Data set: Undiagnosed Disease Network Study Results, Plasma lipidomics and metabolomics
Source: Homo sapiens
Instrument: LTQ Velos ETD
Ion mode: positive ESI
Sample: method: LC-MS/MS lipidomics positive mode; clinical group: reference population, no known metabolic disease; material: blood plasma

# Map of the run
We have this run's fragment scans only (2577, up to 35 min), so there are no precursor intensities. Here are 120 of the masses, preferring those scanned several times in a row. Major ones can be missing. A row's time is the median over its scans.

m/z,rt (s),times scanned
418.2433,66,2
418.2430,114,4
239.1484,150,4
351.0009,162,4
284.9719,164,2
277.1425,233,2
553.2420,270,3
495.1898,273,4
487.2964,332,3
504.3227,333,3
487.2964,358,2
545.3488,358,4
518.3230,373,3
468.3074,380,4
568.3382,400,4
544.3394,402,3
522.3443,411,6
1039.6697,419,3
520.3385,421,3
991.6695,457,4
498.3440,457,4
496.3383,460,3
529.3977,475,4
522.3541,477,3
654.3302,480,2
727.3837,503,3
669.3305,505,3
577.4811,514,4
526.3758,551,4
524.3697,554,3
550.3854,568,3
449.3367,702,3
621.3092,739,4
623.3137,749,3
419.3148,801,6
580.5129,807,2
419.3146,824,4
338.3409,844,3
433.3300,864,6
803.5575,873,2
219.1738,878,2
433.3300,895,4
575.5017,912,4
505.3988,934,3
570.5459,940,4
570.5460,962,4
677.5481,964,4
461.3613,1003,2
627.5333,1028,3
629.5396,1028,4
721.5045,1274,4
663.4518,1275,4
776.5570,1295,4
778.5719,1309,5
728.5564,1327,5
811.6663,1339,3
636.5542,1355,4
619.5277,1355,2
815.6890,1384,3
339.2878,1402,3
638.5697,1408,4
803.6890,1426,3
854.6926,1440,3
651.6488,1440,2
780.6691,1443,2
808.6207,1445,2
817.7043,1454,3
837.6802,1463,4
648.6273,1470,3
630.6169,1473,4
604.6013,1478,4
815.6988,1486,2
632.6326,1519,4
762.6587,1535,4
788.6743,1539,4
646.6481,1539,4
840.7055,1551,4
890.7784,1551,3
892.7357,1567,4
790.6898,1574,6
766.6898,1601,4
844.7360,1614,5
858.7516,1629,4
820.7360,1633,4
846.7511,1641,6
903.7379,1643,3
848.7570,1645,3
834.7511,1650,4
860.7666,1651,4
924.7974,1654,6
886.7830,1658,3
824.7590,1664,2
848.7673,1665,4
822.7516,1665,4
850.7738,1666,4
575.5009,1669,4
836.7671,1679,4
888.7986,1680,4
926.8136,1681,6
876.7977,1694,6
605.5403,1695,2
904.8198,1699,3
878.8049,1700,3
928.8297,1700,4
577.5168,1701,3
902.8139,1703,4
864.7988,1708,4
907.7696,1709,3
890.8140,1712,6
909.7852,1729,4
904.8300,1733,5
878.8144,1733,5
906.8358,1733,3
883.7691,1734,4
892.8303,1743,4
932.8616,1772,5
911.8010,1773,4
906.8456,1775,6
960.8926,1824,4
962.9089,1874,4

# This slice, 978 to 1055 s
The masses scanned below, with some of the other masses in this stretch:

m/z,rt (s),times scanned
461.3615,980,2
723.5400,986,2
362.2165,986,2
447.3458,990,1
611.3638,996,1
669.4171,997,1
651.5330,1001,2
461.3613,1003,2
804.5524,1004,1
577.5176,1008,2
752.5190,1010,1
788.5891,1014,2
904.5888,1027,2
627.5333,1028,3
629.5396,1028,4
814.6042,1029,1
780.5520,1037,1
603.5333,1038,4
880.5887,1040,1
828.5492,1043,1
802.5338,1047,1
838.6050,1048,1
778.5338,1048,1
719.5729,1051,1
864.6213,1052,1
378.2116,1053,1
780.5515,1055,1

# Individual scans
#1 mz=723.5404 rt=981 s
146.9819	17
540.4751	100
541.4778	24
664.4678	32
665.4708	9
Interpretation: A weak lead: SM 34:2;O2, C39H77N2O6P, [M+Na]+. Estimated probability 0.53.
Assigned peaks: 146.9819 C2H5NaO4P+ | 664.4678 C36H68NNaO6P+

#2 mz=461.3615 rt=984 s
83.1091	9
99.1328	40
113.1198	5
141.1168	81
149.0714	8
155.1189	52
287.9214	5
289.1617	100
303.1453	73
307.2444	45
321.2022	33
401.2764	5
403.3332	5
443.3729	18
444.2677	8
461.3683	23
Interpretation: Tentative composition C29H49O4+. A better scan would help confirm this. Much of the strong signal is not assigned to this ion.

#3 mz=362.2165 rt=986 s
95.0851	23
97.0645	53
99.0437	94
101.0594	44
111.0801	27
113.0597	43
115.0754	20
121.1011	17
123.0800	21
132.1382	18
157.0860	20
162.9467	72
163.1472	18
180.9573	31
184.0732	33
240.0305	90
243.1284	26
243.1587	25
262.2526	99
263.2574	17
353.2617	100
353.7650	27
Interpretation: Small ions: 163.1472 C12H19+, 157.0860 C8H13O3+, 132.1382 C7H18NO+, 123.0800 C8H11O+, 121.1011 C9H13+, 115.0754 C6H11O2+, 113.0597 C6H9O2+, 111.0801 C7H11O+, 101.0594 C5H9O2+, 99.0437 C5H7O2+, 97.0645 C6H9O+, 95.0851 C7H11+. No formula scored well. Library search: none.

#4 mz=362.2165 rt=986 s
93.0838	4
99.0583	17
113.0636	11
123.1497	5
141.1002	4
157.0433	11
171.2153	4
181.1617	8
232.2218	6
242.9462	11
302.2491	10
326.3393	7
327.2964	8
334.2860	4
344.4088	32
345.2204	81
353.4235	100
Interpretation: Ion formula C17H32NO7+; adduct and structure open. A better scan would help confirm this.

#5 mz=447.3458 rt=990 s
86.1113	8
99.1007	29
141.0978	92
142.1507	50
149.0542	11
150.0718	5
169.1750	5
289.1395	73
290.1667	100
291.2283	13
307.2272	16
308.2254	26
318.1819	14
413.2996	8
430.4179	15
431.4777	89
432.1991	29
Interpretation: Tentative composition C28H47O4+. A better scan would help confirm this. Much of the strong signal is not assigned to this ion.

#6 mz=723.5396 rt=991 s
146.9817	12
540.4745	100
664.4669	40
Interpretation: A weak lead: SM 34:2;O2, C39H77N2O6P, [M+Na]+. Estimated probability 0.55.
Assigned peaks: 146.9817 C2H5NaO4P+ | 664.4669 C36H68NNaO6P+

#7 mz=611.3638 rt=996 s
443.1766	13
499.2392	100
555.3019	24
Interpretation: Tentative composition C40H52O3P+. Estimated probability 0.66. Class: Benzene and substituted derivatives.
Possible structures for C40H51O3P [M+H]+ (probability): CC(C)(C)c1ccc(OP(Oc2ccc(-c3ccccc3)cc2)Oc2ccc(C(C)(C)C)cc2C(C)(C)C)c(C(C)(C)C)c1 (in silico) (10%) | something else (90%)
Assigned peaks: 443.1766 C28H28O3P+ | 499.2392 C32H36O3P+ | 555.3019 C36H44O3P+

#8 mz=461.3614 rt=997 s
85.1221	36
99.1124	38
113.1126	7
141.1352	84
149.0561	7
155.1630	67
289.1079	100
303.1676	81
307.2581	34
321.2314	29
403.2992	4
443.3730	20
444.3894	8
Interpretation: Tentative composition C29H49O4+. A better scan would help confirm this. Much of the strong signal is not assigned to this ion.

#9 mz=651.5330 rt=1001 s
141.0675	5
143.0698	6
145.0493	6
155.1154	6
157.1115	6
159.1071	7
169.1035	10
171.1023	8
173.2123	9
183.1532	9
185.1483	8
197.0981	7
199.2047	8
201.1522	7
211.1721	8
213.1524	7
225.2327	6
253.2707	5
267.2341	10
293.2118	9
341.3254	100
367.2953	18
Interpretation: Ion formula C43H71O4+; adduct and structure open. A better scan would help confirm this.

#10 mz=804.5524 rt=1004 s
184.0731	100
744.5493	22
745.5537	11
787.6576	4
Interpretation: Lipid: PC 38:7 (C46H78NO8P, [M+H]+).
Assigned peaks: 184.0731 C5H15NO4P+

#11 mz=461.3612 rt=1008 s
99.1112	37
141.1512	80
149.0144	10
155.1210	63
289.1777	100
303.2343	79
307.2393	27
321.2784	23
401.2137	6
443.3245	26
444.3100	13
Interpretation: Tentative composition C29H49O4+. Much of the strong signal is not assigned to this ion.

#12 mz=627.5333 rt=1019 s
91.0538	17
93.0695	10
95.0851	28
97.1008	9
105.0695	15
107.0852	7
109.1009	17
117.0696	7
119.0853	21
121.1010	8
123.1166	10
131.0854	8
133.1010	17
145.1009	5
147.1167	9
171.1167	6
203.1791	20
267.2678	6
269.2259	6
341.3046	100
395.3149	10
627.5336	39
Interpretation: Tentative composition C41H71O4+.
Assigned peaks: 91.0538 C7H7+ | 93.0695 C7H9+ | 95.0851 C7H11+ | 97.1008 C7H13+ | 105.0695 C8H9+ | 107.0852 C8H11+ | 109.1009 C8H13+ | 117.0696 C9H9+ | 119.0853 C9H11+ | 121.1010 C9H13+ | 123.1166 C9H15+ | 131.0854 C10H11+ | 133.1010 C10H13+ | 145.1009 C11H13+ | 147.1167 C11H15+ | 171.1167 C13H15+ | 203.1791 C15H23+ | 267.2678 C18H35O+ | 269.2259 C20H29+ | 341.3046 C21H41O3+ | 395.3149 C24H43O4+ | 627.5336 precursor

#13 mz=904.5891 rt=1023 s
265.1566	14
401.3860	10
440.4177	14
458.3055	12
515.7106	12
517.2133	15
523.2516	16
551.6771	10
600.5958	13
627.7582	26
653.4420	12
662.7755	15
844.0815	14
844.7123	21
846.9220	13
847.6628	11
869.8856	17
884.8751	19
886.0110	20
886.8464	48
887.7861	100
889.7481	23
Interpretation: Tentative composition C47H87NO13P+. Much of the strong signal is not assigned to this ion.

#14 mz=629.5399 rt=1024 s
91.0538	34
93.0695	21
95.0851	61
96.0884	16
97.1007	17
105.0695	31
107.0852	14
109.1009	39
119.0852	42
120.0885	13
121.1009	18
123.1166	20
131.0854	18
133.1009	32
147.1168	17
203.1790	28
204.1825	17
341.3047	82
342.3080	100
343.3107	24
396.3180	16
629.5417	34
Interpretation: Tentative composition C41H71O4+. Estimated probability 0.83. Class: Glycerolipids. The selected precursor is its M+2 isotope peak.

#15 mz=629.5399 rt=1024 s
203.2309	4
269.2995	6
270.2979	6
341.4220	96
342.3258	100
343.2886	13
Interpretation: Tentative composition C41H71O4+. The selected precursor is its M+2 isotope peak.

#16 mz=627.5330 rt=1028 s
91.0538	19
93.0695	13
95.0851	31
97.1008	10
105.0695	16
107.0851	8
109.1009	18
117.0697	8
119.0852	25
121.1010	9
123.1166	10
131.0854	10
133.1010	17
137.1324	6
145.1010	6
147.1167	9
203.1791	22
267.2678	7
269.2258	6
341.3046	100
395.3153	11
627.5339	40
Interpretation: Tentative composition C41H71O4+.
Assigned peaks: 91.0538 C7H7+ | 93.0695 C7H9+ | 95.0851 C7H11+ | 97.1008 C7H13+ | 105.0695 C8H9+ | 107.0851 C8H11+ | 109.1009 C8H13+ | 117.0697 C9H9+ | 119.0852 C9H11+ | 121.1010 C9H13+ | 123.1166 C9H15+ | 131.0854 C10H11+ | 133.1010 C10H13+ | 137.1324 C10H17+ | 145.1010 C11H13+ | 147.1167 C11H15+ | 203.1791 C15H23+ | 267.2678 C18H35O+ | 269.2258 C20H29+ | 341.3046 C21H41O3+ | 395.3153 C24H43O4+ | 627.5339 precursor

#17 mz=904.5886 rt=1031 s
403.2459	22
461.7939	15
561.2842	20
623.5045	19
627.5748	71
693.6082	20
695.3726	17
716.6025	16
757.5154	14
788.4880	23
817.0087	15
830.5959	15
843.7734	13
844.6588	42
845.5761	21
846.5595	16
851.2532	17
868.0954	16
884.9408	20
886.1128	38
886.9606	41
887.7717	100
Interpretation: Tentative composition C47H87NO13P+.

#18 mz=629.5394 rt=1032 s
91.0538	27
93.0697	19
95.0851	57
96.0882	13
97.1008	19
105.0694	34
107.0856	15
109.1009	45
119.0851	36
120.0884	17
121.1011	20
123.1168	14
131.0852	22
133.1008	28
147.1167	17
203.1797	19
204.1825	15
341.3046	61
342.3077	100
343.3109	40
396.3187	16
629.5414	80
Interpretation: Tentative composition C41H71O4+. Estimated probability 0.83. Class: Glycerolipids. The selected precursor is its M+2 isotope peak.

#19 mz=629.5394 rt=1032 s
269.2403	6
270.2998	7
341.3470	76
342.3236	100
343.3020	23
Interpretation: Tentative composition C41H71O4+. The selected precursor is its M+2 isotope peak.

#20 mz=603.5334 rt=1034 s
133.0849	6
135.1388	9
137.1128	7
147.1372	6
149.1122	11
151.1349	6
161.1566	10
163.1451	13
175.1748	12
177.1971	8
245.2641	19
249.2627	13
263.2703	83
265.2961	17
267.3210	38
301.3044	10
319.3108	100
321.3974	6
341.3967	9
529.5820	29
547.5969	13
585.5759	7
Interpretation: Ion formula C39H71O4+; adduct and structure open. A better scan would help confirm this.

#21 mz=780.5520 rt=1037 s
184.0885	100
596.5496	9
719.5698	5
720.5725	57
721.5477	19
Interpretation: Likely the lipid PC 36:5 (C44H78NO8P, [M+H]+). Estimated probability 0.82.

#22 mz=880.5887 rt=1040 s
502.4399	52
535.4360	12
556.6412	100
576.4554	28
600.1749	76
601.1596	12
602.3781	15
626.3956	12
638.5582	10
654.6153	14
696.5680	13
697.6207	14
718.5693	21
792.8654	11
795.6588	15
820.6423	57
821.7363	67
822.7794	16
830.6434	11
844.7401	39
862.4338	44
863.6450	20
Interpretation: Tentative composition C45H87NO13P+.

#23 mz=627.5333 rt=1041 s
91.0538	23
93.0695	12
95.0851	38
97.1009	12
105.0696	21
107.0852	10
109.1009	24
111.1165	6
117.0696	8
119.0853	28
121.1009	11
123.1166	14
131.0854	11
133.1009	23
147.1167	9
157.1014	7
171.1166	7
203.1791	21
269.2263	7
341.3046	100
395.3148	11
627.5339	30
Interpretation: Tentative composition C41H71O4+.
Assigned peaks: 91.0538 C7H7+ | 93.0695 C7H9+ | 95.0851 C7H11+ | 97.1009 C7H13+ | 105.0696 C8H9+ | 107.0852 C8H11+ | 109.1009 C8H13+ | 111.1165 C8H15+ | 117.0696 C9H9+ | 119.0853 C9H11+ | 121.1009 C9H13+ | 123.1166 C9H15+ | 131.0854 C10H11+ | 133.1009 C10H13+ | 147.1167 C11H15+ | 157.1014 C12H13+ | 171.1166 C13H15+ | 203.1791 C15H23+ | 269.2263 C20H29+ | 341.3046 C21H41O3+ | 395.3148 C24H43O4+ | 627.5339 precursor

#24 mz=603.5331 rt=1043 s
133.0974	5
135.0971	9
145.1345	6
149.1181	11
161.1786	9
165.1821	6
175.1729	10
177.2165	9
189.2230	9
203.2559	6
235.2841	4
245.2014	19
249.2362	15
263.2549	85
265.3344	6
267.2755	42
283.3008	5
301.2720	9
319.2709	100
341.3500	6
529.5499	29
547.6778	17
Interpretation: Tentative composition C39H71O4+. A better scan would help confirm this.

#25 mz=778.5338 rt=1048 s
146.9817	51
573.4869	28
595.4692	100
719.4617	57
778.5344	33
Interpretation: Tentative composition C42H78NNaO8P+. Estimated probability 0.51. Class: Glycerophospholipids.
Assigned peaks: 146.9817 C2H5NaO4P+ | 573.4869 C37H65O4+ | 719.4617 C39H69NaO8P+ | 778.5344 precursor

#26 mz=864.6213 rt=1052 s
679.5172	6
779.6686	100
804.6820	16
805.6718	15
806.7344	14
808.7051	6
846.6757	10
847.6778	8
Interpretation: Tentative composition C46H90NO11S+. A better scan would help confirm this. Much of the strong signal is not assigned to this ion.

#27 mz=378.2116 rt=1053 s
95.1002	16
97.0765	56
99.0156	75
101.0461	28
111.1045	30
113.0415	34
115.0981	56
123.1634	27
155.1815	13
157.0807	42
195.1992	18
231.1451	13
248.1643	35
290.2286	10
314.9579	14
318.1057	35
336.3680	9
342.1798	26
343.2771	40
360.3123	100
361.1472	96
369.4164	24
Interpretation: Tentative composition C17H32NO8+. A better scan would help confirm this.

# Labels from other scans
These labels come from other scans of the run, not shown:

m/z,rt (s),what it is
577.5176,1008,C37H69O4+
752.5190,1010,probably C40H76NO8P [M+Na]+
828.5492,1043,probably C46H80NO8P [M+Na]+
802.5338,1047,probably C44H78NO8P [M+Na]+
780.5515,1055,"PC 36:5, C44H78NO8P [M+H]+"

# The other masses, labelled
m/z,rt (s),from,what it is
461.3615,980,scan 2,tentatively C29H49O4+ (the spectrum may be mixed)
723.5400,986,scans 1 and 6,"tentatively SM 34:2;O2, C39H77N2O6P [M+Na]+"
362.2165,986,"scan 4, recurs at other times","probably C17H32NO7+ (perhaps background, or a peak's tail)"
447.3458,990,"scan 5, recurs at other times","tentatively C28H47O4+ (the spectrum may be mixed) (perhaps background, or a peak's tail)"
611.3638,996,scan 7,tentatively C40H52O3P+
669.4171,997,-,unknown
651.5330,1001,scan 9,probably C43H71O4+
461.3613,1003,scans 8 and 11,tentatively C29H49O4+ (the spectrum may be mixed)
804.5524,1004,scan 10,"PC 38:7, C46H78NO8P [M+H]+"
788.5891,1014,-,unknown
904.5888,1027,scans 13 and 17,tentatively C47H87NO13P+ (the spectrum may be mixed)
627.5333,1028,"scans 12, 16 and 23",tentatively C41H71O4+
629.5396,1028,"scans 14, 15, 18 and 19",perhaps an isotope peak of C41H71O4+
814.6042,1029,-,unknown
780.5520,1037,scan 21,"likely PC 36:5, C44H78NO8P [M+H]+"
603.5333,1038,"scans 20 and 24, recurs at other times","probably C39H71O4+ (perhaps background, or a peak's tail)"
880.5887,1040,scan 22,tentatively C45H87NO13P+
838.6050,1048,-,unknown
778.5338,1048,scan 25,tentatively C42H78NNaO8P+
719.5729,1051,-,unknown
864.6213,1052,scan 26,tentatively C46H90NO11S+ (the spectrum may be mixed)
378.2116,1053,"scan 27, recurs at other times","tentatively C17H32NO8+ (perhaps background, or a peak's tail)"